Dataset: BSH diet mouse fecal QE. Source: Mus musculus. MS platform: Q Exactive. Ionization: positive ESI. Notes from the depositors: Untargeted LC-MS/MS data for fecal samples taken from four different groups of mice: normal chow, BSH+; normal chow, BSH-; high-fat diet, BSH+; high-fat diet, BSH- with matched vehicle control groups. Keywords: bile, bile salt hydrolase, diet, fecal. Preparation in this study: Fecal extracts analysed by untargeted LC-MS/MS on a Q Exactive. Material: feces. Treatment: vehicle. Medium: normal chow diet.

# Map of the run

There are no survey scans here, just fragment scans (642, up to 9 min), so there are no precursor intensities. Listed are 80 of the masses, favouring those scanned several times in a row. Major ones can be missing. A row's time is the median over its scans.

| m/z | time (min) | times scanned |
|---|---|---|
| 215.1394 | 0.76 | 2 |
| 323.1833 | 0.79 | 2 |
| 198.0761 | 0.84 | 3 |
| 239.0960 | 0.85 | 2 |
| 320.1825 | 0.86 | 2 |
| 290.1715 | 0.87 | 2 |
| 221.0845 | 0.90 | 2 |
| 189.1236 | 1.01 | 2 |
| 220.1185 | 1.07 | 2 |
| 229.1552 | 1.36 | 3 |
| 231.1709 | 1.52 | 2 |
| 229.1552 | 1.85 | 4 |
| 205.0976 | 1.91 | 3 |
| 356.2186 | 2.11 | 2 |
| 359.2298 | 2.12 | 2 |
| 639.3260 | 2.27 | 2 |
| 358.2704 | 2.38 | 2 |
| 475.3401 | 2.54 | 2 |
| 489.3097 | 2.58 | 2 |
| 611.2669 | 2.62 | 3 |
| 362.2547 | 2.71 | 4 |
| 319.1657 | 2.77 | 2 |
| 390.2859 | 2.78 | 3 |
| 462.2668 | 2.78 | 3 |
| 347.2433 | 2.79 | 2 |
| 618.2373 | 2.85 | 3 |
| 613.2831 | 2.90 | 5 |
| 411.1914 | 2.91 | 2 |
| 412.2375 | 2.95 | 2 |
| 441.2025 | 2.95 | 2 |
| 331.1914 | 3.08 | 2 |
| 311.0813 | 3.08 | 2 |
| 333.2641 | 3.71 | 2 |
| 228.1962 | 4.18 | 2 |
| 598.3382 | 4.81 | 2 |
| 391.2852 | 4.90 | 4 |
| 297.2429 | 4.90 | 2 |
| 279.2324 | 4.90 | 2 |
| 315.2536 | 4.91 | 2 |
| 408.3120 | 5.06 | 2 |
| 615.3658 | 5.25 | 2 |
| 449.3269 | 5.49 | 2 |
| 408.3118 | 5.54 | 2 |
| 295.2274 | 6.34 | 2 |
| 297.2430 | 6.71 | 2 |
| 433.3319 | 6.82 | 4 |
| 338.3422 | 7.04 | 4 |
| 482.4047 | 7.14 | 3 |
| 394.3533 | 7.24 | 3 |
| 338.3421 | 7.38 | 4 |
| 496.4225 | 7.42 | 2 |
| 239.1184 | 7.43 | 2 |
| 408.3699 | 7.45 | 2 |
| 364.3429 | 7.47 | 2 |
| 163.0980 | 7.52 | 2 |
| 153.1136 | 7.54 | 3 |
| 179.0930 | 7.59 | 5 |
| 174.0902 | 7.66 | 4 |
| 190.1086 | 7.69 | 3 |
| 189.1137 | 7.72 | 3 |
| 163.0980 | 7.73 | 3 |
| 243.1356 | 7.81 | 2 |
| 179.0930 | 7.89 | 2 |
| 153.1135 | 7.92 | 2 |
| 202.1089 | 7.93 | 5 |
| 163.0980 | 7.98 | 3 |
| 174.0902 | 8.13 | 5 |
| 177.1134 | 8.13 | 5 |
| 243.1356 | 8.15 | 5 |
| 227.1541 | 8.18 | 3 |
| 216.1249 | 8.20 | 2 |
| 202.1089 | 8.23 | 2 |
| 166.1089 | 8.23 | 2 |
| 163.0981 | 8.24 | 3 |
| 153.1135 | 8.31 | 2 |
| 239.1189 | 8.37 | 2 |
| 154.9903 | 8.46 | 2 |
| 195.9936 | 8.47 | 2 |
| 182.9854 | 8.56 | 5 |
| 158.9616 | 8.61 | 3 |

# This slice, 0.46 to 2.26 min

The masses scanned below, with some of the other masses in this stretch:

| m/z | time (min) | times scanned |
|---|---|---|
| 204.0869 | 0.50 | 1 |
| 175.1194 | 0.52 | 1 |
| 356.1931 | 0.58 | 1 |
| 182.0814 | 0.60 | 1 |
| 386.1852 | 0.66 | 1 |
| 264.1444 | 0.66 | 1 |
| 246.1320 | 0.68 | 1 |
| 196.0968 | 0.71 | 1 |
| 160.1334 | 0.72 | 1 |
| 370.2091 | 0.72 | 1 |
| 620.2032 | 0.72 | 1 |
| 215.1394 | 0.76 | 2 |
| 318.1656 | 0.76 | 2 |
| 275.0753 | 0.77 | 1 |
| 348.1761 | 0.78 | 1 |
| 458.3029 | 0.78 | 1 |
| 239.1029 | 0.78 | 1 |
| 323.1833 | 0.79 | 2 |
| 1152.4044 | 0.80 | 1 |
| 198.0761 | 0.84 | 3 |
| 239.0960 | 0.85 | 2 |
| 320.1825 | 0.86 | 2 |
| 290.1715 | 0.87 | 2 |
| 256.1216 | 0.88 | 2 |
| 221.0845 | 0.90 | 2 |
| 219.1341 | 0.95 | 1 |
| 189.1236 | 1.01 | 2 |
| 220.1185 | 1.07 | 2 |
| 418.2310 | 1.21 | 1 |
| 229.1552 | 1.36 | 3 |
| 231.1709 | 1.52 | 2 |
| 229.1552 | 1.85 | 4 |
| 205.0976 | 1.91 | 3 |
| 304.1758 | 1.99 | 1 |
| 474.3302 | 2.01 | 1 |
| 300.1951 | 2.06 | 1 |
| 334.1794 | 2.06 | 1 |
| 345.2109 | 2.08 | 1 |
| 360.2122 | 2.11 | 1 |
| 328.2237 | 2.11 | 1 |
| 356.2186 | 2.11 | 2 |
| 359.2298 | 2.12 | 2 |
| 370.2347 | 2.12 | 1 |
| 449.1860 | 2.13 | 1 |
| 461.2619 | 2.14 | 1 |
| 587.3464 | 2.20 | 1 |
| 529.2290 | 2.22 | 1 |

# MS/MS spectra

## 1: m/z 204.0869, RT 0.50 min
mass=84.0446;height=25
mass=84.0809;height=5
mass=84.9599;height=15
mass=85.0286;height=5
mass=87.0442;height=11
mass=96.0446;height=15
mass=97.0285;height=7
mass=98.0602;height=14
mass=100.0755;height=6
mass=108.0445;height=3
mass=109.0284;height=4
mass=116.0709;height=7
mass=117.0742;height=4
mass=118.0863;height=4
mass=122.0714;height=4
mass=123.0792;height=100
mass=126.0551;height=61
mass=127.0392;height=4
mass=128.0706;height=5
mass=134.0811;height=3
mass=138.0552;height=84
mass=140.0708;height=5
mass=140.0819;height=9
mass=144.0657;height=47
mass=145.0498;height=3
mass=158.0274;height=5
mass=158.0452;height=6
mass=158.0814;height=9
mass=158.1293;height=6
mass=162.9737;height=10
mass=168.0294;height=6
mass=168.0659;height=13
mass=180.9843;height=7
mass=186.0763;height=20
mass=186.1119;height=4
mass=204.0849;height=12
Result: Ion formula C8H14NO5+; adduct and structure open. (p = 1.00).
Peak assignments: m/z 204.0849 precursor | m/z 186.0763 C8H12NO4+ (loss of H2O) | m/z 168.0659 C8H10NO3+ (loss of 2 H2O) | m/z 158.0814 C7H12NO3+ (loss of CH2O2) | m/z 158.0452 C6H8NO4+ (loss of C2H6O) | m/z 144.0657 C6H10NO3+ (loss of C2H4O2) | m/z 140.0708 C7H10NO2+ (loss of CH2O2 + H2O) | m/z 138.0552 C7H8NO2+ | m/z 128.0706 C6H10NO2+ (loss of C2H4O3) | m/z 126.0551 C6H8NO2+ (loss of C2H6O3) | m/z 116.0709 C5H10NO2+ (loss of C3H4O3) | m/z 109.0284 C6H5O2+ | m/z 100.0755 C5H10NO+ (loss of C3H4O4) | m/z 98.0602 C5H8NO+ (loss of C3H6O4) | m/z 97.0285 C5H5O2+ (loss of C3H9NO3) | m/z 96.0446 C5H6NO+ (loss of C3H8O4) | m/z 87.0442 C4H7O2+ (loss of C4H7NO3) | m/z 85.0286 C4H5O2+ (loss of C4H9NO3) | m/z 84.0809 C5H10N+ (loss of C3H4O5) | m/z 84.0446 C4H6NO+ (loss of C4H8O4)

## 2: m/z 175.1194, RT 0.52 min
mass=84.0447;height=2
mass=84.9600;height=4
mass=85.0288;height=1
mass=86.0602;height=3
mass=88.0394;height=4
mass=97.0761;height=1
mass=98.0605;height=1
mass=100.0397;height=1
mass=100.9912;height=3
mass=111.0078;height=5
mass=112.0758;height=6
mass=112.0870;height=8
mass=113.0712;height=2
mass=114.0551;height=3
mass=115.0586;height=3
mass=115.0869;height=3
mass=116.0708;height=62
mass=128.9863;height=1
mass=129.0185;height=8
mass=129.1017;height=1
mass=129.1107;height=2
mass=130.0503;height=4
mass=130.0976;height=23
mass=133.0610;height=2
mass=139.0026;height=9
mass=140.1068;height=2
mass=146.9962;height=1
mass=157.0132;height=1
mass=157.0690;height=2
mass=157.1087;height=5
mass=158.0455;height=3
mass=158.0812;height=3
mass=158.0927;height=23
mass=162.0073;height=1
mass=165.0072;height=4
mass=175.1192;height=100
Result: [M+H]+ of C6H14N4O2; best candidate, uncertain: Arginine, NC(N)=NCCCC(N)C(=O)O. (p = 0.55).
Peak assignments: m/z 175.1192 precursor | m/z 158.0927 C6H12N3O2+ (loss of NH3) | m/z 157.1087 C6H13N4O+ (loss of H2O) | m/z 130.0976 C5H12N3O+ (loss of CH3NO) | m/z 116.0708 C5H10NO2+ (loss of CH5N3) | m/z 115.0869 C5H11N2O+ (loss of CH4N2O) | m/z 114.0551 C5H8NO2+ (loss of CH7N3) | m/z 112.0870 C5H10N3+ (loss of CH5NO2) | m/z 88.0394 C3H6NO2+ (loss of C3H9N3) | m/z 86.0602 C4H8NO+ (loss of C2H7N3O)
Candidates for C6H14N4O2 [M+H]+, with the chance of each: Arginine, NC(N)=NCCCC(N)C(=O)O: 0.55 | 2-amino-4-[carbamimidoyl(methyl)amino]butanoic acid, CN(CCC(N)C(=O)O)C(=N)N: 0.04 | not listed: 0.41

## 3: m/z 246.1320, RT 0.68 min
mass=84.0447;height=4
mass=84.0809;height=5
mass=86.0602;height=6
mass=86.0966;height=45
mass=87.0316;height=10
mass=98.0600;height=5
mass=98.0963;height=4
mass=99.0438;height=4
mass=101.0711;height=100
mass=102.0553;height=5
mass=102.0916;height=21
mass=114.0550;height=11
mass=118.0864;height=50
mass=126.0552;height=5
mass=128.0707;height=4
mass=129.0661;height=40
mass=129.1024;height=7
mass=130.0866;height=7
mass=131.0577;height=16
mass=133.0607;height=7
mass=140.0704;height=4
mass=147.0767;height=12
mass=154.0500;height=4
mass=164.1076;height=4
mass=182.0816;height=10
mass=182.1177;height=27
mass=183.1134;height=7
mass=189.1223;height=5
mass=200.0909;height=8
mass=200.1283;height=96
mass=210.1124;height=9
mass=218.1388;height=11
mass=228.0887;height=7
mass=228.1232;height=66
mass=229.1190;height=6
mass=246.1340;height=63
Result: Small ions: 130.0866 C6H12NO2+, 129.1024 C6H13N2O+, 126.0552 C6H8NO2+, 118.0864 C5H12NO2+, 114.0550 C5H8NO2+, 102.0916 C5H12NO+, 101.0711 C4H9N2O+, 86.0966 C5H12N+, 86.0602 C4H8NO+. Commonly read as 86.0966 (leucine or isoleucine immonium), though other structures fit.

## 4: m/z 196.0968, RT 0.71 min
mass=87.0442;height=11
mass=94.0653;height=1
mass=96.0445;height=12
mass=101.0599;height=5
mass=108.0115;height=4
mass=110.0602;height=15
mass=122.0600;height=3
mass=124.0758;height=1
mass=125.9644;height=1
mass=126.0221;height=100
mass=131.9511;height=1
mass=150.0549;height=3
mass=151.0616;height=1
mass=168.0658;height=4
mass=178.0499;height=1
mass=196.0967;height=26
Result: Ion formula C10H14NO3+; adduct and structure open. Some main peaks are unassigned, so the spectrum may be mixed.

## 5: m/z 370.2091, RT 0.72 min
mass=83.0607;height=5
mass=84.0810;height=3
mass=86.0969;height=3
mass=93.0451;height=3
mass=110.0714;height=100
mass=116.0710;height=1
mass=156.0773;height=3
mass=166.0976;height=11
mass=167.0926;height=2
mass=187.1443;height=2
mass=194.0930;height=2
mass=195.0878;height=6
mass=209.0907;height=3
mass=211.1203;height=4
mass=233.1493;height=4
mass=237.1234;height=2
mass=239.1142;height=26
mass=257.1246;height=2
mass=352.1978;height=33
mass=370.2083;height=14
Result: [M+H]+ of C16H27N5O5; a weak lead is CC(C)CC(N)C(=O)NC(C(=O)NC(Cc1cnc[nH]1)C(=O)O)C(C)O or something close to it. (p = 0.51). Class: Polypeptides.
Peak assignments: m/z 370.2083 precursor | m/z 352.1978 C16H26N5O4+ (loss of H2O) | m/z 239.1142 C10H15N4O3+ (loss of C6H13NO2) | m/z 195.0878 C8H11N4O2+ (loss of C8H17NO3) | m/z 166.0976 C8H12N3O+ | m/z 110.0714 C5H8N3+ | m/z 83.0607 C4H7N2+

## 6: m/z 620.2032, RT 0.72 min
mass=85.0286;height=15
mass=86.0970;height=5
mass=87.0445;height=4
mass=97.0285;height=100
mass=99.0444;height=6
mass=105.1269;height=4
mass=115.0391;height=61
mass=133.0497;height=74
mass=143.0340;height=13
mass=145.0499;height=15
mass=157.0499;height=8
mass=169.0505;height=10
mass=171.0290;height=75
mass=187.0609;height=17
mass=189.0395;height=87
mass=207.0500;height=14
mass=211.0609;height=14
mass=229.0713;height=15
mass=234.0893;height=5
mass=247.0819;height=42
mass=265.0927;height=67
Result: Ion C22H38NO19+, likely [M+NH4]+ of C22H34O19; structure open. (p = 0.85). Class: Organooxygen compounds.
Peak assignments: m/z 265.0927 C10H17O8+ | m/z 247.0819 C10H15O7+ | m/z 229.0713 C10H13O6+ | m/z 211.0609 C10H11O5+ | m/z 207.0500 C7H11O7+ | m/z 189.0395 C7H9O6+ | m/z 187.0609 C8H11O5+ | m/z 171.0290 C7H7O5+ | m/z 169.0505 C8H9O4+ | m/z 157.0499 C7H9O4+ | m/z 145.0499 C6H9O4+ | m/z 143.0340 C6H7O4+ | m/z 133.0497 C5H9O4+ | m/z 115.0391 C5H7O3+ | m/z 99.0444 C5H7O2+ | m/z 97.0285 C5H5O2+ | m/z 87.0445 C4H7O2+ | m/z 85.0286 C4H5O2+
Candidates for C22H34O19 [M+NH4]+, with the chance of each: Ribocitrin, O=C(O)CCC(CC(=O)O)(OC1OC(CO)C(OC2OC(CO)C(O)C2OC2OC(CO)C(O)C2O)C1O)C(=O)O: 0.43 | O=C(O)CCC(CC(=O)O)(OC1OC(CO)C(OC2OC(CO)C(O)C2O)C1OC1OC(CO)C(O)C1O)C(=O)O: 0.11 | not listed: 0.46

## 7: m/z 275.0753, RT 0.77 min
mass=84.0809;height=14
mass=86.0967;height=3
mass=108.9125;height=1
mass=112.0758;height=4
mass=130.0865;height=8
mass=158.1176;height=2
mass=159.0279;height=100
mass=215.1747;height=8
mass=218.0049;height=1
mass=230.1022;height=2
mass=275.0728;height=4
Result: [M+Na]+ of C10H12N4O4; best candidate, uncertain: Deoxyinosine, O=c1[nH]cnc2c1ncn2C1CC(O)C(CO)O1. (p = 0.59).
Peak assignments: m/z 275.0728 precursor | m/z 159.0279 C5H4N4NaO+ (loss of C5H8O3) | m/z 112.0758 C6H10NO+ (loss of C4H2N3NaO3) | m/z 84.0809 C5H10N+ (loss of C5H2N3NaO4)
Candidates for C10H12N4O4 [M+Na]+, with the chance of each: Deoxyinosine, O=c1[nH]cnc2c1ncn2C1CC(O)C(CO)O1: 0.59 | not listed: 0.41

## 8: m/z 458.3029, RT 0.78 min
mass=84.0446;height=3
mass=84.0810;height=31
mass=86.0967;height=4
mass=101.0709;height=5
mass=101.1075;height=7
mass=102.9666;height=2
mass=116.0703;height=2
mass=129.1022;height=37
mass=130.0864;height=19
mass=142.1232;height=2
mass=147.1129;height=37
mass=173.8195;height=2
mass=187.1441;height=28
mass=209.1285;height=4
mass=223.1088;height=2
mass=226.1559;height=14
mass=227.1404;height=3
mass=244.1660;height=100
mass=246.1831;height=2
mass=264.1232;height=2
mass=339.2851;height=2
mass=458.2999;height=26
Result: Small ions: 147.1129 C6H15N2O2+, 130.0864 C6H12NO2+, 129.1022 C6H13N2O+, 101.1075 C5H13N2+, 101.0709 C4H9N2O+, 84.0810 C5H10N+. Commonly read as 84.0810 (lysine or pipecolate immonium), though other structures fit. Ranked ion formulas (unconfirmed): C26H40N3O4+ 0.09.

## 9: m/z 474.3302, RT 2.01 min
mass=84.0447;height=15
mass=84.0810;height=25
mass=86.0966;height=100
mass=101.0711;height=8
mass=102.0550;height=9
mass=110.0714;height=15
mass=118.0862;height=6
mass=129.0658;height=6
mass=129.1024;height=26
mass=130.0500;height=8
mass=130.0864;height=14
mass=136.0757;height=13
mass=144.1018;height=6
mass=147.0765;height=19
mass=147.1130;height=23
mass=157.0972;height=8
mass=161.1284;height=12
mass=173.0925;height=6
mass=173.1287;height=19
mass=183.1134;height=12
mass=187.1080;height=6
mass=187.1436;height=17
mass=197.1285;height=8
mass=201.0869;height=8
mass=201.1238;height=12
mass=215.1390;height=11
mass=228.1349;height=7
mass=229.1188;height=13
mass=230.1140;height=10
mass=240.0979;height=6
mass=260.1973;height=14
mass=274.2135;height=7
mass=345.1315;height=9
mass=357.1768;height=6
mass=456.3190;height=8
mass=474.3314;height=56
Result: Ion C22H44N5O6+, likely [M+H]+ of C22H43N5O6; structure open. (p = 0.90). Class: Polypeptides.
Peak assignments: m/z 474.3314 precursor | m/z 456.3190 C22H42N5O5+ (loss of H2O) | m/z 274.2135 C13H28N3O3+ | m/z 260.1973 C12H26N3O3+ | m/z 240.0979 C10H14N3O4+ | m/z 230.1140 C9H16N3O4+ | m/z 229.1188 C10H17N2O4+ | m/z 228.1349 C10H18N3O3+ | m/z 215.1390 C10H19N2O3+ | m/z 201.1238 C9H17N2O3+ | m/z 201.0869 C8H13N2O4+ | m/z 197.1285 C10H17N2O2+ | m/z 187.1436 C9H19N2O2+ | m/z 187.1080 C8H15N2O3+ | m/z 183.1134 C9H15N2O2+ | m/z 173.1287 C8H17N2O2+ | m/z 173.0925 C7H13N2O3+ | m/z 161.1284 C7H17N2O2+ | m/z 157.0972 C7H13N2O2+ | m/z 147.1130 C6H15N2O2+ | m/z 147.0765 C5H11N2O3+ | m/z 144.1018 C7H14NO2+ | m/z 136.0757 C8H10NO+ | m/z 130.0864 C6H12NO2+ | m/z 130.0500 C5H8NO3+ | m/z 129.1024 C6H13N2O+ | m/z 129.0658 C5H9N2O2+ | m/z 118.0862 C5H12NO2+ | m/z 110.0714 C5H8N3+ | m/z 102.0550 C4H8NO2+ | m/z 101.0711 C4H9N2O+ | m/z 86.0966 C5H12N+ | m/z 84.0810 C5H10N+ | m/z 84.0447 C4H6NO+

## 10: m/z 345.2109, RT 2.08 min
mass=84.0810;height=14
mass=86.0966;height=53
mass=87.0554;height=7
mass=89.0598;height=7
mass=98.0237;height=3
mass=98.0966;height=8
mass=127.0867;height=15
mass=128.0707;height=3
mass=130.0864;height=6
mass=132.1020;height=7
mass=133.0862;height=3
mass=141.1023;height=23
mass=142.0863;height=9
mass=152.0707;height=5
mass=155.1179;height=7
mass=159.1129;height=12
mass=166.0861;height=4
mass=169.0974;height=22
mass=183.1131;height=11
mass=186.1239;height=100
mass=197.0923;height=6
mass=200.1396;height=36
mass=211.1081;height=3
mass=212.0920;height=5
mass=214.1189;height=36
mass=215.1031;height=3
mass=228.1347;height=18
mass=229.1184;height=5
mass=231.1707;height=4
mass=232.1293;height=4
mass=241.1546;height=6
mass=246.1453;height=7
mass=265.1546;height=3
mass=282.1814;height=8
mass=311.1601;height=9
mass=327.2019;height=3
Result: Small ions: 159.1129 C7H15N2O2+, 142.0863 C7H12NO2+, 141.1023 C7H13N2O+, 132.1020 C6H14NO2+, 130.0864 C6H12NO2+, 127.0867 C6H11N2O+, 98.0966 C6H12N+, 89.0598 C4H9O2+, 87.0554 C3H7N2O+, 86.0966 C5H12N+, 84.0810 C5H10N+. Commonly read as 86.0966 (leucine or isoleucine immonium), though other structures fit.

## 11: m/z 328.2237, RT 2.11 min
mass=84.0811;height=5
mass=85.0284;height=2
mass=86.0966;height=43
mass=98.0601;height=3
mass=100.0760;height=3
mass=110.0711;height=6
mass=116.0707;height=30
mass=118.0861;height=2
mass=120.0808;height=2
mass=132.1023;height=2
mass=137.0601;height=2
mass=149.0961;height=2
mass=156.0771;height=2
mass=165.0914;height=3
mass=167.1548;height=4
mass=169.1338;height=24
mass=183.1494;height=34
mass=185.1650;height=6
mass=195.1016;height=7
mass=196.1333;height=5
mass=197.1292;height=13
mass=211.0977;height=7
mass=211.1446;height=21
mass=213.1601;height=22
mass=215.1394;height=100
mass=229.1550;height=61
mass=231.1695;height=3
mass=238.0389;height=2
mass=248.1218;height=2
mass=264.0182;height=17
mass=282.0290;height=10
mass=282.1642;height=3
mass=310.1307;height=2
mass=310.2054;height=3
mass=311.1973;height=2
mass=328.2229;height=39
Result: [M+H]+ of C16H29N3O4; a weak lead is Ile-Pro-Val, CCC(C)C(N)C(=O)N1CCCC1C(=O)NC(C(=O)O)C(C)C or something close to it. (p = 0.51).
Peak assignments: m/z 328.2229 precursor | m/z 229.1550 C11H21N2O3+ (loss of C5H9NO) | m/z 215.1394 C10H19N2O3+ (loss of C6H11NO) | m/z 213.1601 C11H21N2O2+ (loss of C5H9NO2) | m/z 211.1446 C11H19N2O2+ (loss of C5H11NO2) | m/z 211.0977 C11H15O4+ (loss of C5H15N3) | m/z 197.1292 C10H17N2O2+ (loss of C6H13NO2) | m/z 196.1333 C11H18NO2+ (loss of C5H12N2O2) | m/z 195.1016 C11H15O3+ (loss of C5H15N3O) | m/z 185.1650 C10H21N2O+ (loss of C6H9NO3) | m/z 183.1494 C10H19N2O+ (loss of C6H11NO3) | m/z 169.1338 C9H17N2O+ (loss of C7H13NO3) | m/z 116.0707 C5H10NO2+ | m/z 110.0711 C5H8N3+ | m/z 86.0966 C5H12N+ | m/z 84.0811 C5H10N+
Candidates for C16H29N3O4 [M+H]+, with the chance of each: Ile-Pro-Val, CCC(C)C(N)C(=O)N1CCCC1C(=O)NC(C(=O)O)C(C)C: 0.14 | Leu-Pro-Val, CC(C)CC(N)C(=O)N1CCCC1C(=O)NC(C(=O)O)C(C)C: 0.06 | Leu-Val-Pro, CC(C)CC(N)C(=O)NC(C(=O)N1CCCC1C(=O)O)C(C)C: 0.03 | not listed: 0.77

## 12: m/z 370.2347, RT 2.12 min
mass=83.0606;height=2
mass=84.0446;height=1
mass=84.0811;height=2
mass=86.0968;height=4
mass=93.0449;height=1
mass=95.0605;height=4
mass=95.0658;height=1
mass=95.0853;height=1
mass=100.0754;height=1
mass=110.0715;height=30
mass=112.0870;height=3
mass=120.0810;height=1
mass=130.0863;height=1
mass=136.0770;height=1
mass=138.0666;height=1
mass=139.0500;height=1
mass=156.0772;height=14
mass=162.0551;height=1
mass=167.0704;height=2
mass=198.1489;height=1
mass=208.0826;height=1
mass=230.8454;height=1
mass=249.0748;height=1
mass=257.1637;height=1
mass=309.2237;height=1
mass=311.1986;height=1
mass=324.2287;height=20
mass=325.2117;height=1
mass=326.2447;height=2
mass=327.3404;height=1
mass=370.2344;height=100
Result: Ion formula probably C18H32N3O5+. (p = 0.84).
Peak assignments: m/z 370.2344 precursor | m/z 326.2447 C17H32N3O3+ (loss of CO2) | m/z 324.2287 C17H30N3O3+ (loss of CH2O2) | m/z 167.0704 C9H11O3+ | m/z 156.0772 C6H10N3O2+ | m/z 120.0810 C8H10N+ | m/z 112.0870 C5H10N3+ | m/z 110.0715 C5H8N3+ | m/z 95.0605 C5H7N2+ | m/z 93.0449 C5H5N2+ | m/z 86.0968 C5H12N+ | m/z 84.0811 C5H10N+ | m/z 84.0446 C4H6NO+ | m/z 83.0606 C4H7N2+

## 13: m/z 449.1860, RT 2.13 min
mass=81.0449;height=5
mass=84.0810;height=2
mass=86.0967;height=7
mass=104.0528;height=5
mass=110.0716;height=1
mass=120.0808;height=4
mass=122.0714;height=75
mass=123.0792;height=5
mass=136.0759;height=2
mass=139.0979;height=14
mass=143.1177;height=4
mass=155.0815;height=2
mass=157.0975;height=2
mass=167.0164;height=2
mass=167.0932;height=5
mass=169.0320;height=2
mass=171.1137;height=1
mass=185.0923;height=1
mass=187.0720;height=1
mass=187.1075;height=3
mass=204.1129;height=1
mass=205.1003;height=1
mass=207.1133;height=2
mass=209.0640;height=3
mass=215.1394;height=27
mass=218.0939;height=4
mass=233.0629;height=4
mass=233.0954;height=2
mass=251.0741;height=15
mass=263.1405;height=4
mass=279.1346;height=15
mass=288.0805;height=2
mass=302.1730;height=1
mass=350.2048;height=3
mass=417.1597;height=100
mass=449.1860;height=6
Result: Ion formula probably C21H29N4O5S+. (p = 0.57).
Peak assignments: m/z 449.1860 precursor | m/z 417.1597 C20H25N4O4S+ (loss of CH4O) | m/z 279.1346 C14H19N2O4+ (loss of C7H10N2OS) | m/z 251.0741 C13H15O3S+ (loss of C8H14N4O2) | m/z 215.1394 C10H19N2O3+ | m/z 167.0932 C7H11N4O+ | m/z 139.0979 C6H11N4+ | m/z 122.0714 C6H8N3+ | m/z 120.0808 C8H10N+ | m/z 104.0528 C4H10NS+ | m/z 86.0967 C5H12N+ | m/z 81.0449 C4H5N2+

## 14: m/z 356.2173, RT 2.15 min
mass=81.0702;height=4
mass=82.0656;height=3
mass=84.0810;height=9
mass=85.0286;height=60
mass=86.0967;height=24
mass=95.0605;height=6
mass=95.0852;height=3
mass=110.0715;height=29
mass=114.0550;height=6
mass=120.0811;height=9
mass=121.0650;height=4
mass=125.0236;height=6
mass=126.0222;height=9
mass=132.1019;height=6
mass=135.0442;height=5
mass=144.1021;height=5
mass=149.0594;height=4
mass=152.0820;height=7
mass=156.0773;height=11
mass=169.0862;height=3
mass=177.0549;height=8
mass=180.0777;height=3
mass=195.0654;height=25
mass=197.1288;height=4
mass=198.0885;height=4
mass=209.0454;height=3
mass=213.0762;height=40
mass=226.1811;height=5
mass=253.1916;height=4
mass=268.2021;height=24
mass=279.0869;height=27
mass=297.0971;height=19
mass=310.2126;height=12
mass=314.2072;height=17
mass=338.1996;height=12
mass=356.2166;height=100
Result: Likely N(alpha)-acetyl-N(tele)-(1,4-dihydroxynonan-3-yl)-histidine, CCCCCC(O)C(CCO)n1cnc(CC(NC(C)=O)C(=O)O)c1 (C17H29N3O5, [M+H]+). (p = 0.70).
Peak assignments: m/z 356.2166 precursor | m/z 314.2072 C15H28N3O4+ (loss of C2H2O) | m/z 310.2126 C16H28N3O3+ (loss of CH2O2) | m/z 268.2021 C14H26N3O2+ (loss of C3H4O3) | m/z 253.1916 C14H25N2O2+ (loss of C3H5NO3) | m/z 226.1811 C13H24NO2+ (loss of C4H6N2O3) | m/z 213.0762 C10H13O5+ (loss of C7H17N3) | m/z 198.0885 C8H12N3O3+ from *n1cnc(CC(NC(C)=O)C(=O)O)c1 | m/z 197.1288 C10H17N2O2+ (loss of C7H13NO3) | m/z 195.0654 C10H11O4+ (loss of C7H19N3O) | m/z 180.0777 C8H10N3O2+ (loss of C9H20O3) | m/z 177.0549 C10H9O3+ | m/z 169.0862 C9H13O3+ (loss of C8H17N3O2) | m/z 156.0773 C6H10N3O2+ | m/z 152.0820 C7H10N3O+ | m/z 149.0594 C9H9O2+ | m/z 144.1021 C7H14NO2+ | m/z 135.0442 C8H7O2+ | m/z 132.1019 C6H14NO2+ | m/z 125.0236 C6H5O3+ | m/z 121.0650 C8H9O+ | m/z 120.0811 C8H10N+ | m/z 114.0550 C5H8NO2+ | m/z 110.0715 C5H8N3+ histidine immonium | m/z 95.0852 C7H11+ | m/z 95.0605 C5H7N2+ | m/z 86.0967 C5H12N+ | m/z 85.0286 C4H5O2+ | m/z 84.0810 C5H10N+ | m/z 82.0656 C5H8N+ | m/z 81.0702 C6H9+
Candidates for C17H29N3O5 [M+H]+, with the chance of each: N(alpha)-acetyl-N(tele)-(1,4-dihydroxynonan-3-yl)-histidine, CCCCCC(O)C(CCO)n1cnc(CC(NC(C)=O)C(=O)O)c1: 0.70 | not listed: 0.30

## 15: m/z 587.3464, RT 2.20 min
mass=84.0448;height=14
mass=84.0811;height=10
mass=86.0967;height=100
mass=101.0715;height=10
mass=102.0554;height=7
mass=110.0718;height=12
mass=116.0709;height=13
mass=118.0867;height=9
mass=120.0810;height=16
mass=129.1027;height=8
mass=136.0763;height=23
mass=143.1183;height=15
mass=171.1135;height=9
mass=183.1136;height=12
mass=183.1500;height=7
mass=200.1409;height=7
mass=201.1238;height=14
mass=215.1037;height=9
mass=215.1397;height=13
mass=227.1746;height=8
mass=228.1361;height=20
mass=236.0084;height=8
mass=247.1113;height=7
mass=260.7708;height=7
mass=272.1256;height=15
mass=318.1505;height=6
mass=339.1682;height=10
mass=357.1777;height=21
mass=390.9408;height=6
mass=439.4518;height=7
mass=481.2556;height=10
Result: Small ions: 171.1135 C8H15N2O2+, 143.1183 C7H15N2O+, 136.0763 C8H10NO+, 129.1027 C6H13N2O+, 120.0810 C8H10N+, 118.0867 C5H12NO2+, 116.0709 C5H10NO2+, 110.0718 C5H8N3+, 102.0554 C4H8NO2+, 101.0715 C4H9N2O+, 86.0967 C5H12N+, 84.0811 C5H10N+, 84.0448 C4H6NO+. Commonly read as 136.0763 (tyrosine immonium), 120.0810 (phenylalanine immonium), 86.0967 (leucine or isoleucine immonium), though other structures fit.

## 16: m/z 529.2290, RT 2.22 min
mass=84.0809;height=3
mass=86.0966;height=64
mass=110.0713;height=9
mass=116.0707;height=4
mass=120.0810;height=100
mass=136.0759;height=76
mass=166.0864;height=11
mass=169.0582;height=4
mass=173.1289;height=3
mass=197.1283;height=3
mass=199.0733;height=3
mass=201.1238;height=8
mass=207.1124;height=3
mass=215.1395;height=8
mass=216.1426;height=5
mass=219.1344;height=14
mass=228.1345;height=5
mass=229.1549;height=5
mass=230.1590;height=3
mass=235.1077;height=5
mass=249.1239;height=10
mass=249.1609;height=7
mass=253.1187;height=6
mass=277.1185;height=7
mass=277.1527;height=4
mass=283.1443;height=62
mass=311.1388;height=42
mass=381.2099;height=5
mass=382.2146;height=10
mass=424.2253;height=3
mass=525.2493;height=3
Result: Small ions: 136.0759 C8H10NO+, 120.0810 C8H10N+, 110.0713 C5H8N3+, 86.0966 C5H12N+. Commonly read as 136.0759 (tyrosine immonium), 120.0810 (phenylalanine immonium), 86.0966 (leucine or isoleucine immonium), though other structures fit.

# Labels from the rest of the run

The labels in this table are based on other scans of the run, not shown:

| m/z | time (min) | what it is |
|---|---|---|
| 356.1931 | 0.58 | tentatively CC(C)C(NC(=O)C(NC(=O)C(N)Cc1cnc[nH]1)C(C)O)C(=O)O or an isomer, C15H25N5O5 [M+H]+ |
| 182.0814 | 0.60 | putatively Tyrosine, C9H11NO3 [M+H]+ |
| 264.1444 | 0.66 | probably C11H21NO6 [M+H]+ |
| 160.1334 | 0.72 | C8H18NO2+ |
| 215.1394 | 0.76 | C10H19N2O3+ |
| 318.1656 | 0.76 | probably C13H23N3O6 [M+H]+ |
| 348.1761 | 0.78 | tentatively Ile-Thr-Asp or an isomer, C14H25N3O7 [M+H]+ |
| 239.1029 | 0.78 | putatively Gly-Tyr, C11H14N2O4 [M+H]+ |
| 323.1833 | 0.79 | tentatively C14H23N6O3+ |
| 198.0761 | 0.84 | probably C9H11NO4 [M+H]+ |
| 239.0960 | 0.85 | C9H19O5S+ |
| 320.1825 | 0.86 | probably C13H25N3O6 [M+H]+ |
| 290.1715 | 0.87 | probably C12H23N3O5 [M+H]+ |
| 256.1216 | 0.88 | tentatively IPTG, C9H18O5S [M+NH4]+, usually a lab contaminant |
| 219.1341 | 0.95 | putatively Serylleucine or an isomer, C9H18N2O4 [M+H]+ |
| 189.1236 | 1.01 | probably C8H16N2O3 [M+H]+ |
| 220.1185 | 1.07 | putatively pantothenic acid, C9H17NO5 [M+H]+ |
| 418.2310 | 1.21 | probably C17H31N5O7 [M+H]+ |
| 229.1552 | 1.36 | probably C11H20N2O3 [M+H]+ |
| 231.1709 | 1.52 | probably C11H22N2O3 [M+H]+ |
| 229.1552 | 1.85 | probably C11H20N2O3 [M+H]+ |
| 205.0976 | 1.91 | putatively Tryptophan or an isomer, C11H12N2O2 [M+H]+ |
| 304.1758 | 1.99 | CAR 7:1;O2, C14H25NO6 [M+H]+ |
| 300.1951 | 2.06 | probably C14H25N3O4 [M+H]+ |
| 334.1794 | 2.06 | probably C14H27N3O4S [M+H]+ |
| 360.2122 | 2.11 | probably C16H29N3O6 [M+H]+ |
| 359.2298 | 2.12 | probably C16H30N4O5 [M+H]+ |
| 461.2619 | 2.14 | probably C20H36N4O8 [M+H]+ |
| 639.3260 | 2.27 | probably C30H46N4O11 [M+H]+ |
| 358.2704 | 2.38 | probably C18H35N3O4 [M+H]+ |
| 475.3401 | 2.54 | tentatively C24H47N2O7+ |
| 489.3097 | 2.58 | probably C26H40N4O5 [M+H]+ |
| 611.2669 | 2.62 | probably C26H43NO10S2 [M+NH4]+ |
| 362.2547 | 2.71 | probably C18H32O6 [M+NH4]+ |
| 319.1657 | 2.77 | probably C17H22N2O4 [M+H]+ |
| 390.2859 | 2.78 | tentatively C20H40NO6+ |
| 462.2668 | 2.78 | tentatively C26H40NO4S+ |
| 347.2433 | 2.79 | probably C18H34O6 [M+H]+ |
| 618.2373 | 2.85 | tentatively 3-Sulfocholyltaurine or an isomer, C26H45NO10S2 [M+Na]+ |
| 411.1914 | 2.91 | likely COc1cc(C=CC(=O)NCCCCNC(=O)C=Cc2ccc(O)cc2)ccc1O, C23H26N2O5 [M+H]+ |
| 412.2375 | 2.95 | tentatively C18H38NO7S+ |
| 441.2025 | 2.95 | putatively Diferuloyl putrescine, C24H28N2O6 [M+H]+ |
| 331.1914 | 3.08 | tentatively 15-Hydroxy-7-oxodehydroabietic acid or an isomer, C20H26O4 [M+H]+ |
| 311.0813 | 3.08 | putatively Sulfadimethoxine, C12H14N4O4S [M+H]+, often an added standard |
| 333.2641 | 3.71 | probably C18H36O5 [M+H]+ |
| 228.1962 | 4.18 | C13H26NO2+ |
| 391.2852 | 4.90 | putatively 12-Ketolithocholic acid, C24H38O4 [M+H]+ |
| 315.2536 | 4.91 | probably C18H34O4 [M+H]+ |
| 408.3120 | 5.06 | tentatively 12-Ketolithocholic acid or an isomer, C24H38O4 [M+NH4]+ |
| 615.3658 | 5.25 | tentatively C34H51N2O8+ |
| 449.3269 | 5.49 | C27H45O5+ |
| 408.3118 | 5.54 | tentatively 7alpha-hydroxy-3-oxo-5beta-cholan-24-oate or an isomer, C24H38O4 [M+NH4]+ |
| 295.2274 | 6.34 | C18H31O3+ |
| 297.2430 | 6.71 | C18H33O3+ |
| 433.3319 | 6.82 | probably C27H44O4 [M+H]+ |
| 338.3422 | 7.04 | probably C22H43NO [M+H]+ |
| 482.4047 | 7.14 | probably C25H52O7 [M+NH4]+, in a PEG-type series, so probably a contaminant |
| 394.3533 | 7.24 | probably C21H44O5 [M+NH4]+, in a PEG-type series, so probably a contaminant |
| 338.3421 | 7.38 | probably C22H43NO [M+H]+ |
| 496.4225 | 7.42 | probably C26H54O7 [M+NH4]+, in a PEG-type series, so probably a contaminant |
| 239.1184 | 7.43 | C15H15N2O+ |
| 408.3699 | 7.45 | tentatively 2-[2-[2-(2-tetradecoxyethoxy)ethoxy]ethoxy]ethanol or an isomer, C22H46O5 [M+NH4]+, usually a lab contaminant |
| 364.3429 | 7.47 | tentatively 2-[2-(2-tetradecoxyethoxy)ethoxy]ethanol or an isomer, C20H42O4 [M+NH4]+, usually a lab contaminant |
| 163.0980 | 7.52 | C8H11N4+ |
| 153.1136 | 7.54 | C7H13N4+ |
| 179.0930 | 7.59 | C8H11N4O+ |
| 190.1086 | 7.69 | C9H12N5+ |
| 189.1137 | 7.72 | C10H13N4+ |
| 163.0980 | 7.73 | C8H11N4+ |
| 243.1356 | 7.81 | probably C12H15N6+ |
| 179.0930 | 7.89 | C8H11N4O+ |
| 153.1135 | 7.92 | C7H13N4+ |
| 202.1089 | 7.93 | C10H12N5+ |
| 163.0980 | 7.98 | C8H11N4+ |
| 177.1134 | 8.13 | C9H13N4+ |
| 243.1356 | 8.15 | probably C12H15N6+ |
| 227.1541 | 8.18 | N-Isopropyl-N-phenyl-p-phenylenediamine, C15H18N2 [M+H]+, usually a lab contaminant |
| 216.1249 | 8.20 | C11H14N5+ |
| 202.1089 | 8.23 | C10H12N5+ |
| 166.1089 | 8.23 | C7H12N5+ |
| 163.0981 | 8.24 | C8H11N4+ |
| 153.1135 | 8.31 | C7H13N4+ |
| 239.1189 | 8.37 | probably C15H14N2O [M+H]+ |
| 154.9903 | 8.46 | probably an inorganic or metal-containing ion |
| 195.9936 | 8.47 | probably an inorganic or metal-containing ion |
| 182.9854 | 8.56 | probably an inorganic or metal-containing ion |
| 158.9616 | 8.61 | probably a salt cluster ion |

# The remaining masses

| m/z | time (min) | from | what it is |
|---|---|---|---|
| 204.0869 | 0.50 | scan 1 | C8H14NO5+ |
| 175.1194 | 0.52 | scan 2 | tentatively Arginine, C6H14N4O2 [M+H]+ |
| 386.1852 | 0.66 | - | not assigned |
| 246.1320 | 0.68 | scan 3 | not assigned |
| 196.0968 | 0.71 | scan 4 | probably C10H14NO3+ (the spectrum may be mixed) |
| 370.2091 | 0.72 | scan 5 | tentatively CC(C)CC(N)C(=O)NC(C(=O)NC(Cc1cnc[nH]1)C(=O)O)C(C)O or an isomer, C16H27N5O5 [M+H]+ |
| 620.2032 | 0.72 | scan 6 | probably C22H34O19 [M+NH4]+ |
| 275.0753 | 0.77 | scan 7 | tentatively Deoxyinosine, C10H12N4O4 [M+Na]+ |
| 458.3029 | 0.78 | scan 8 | not assigned |
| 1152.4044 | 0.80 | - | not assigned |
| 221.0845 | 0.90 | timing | probably [M+H-H2O]+ of the molecule that gives 256.1216 (tentatively IPTG), usually a lab contaminant |
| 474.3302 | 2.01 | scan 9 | probably C22H43N5O6 [M+H]+ |
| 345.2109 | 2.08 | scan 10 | not assigned |
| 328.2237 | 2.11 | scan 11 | tentatively Ile-Pro-Val or an isomer, C16H29N3O4 [M+H]+ |
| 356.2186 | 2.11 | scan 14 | likely N(alpha)-acetyl-N(tele)-(1,4-dihydroxynonan-3-yl)-histidine, C17H29N3O5 [M+H]+ |
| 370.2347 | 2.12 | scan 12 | tentatively C18H32N3O5+ |
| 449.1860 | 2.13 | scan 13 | tentatively C21H29N4O5S+ |
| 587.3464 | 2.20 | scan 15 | not assigned |
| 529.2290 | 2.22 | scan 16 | not assigned |
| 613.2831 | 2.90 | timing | probably [M+NH4]+ of the molecule that gives 618.2373 (tentatively 3-Sulfocholyltaurine or an isomer) |
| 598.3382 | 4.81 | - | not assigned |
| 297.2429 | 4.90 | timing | probably [M+H-H2O]+ of the molecule that gives 315.2536 (C18H34O4) |
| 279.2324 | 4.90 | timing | probably [M+H-2H2O]+ of the molecule that gives 315.2536 (C18H34O4) |
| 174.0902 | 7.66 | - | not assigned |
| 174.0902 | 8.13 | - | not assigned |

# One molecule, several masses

- At 0.88 min, 2 masses probably come from one molecule, tentatively IPTG (C9H18O5S), usually a lab contaminant: 256.1216 [M+NH4]+ and 221.0845 [M+H-H2O]+.
- At 2.85 min, 2 masses probably come from one molecule, tentatively 3-Sulfocholyltaurine or an isomer (C26H45NO10S2): 618.2373 [M+Na]+ and 613.2831 [M+NH4]+.
- At 4.91 min, 3 masses probably come from one molecule, C18H34O4: 315.2536 [M+H]+, 297.2429 [M+H-H2O]+ and 279.2324 [M+H-2H2O]+.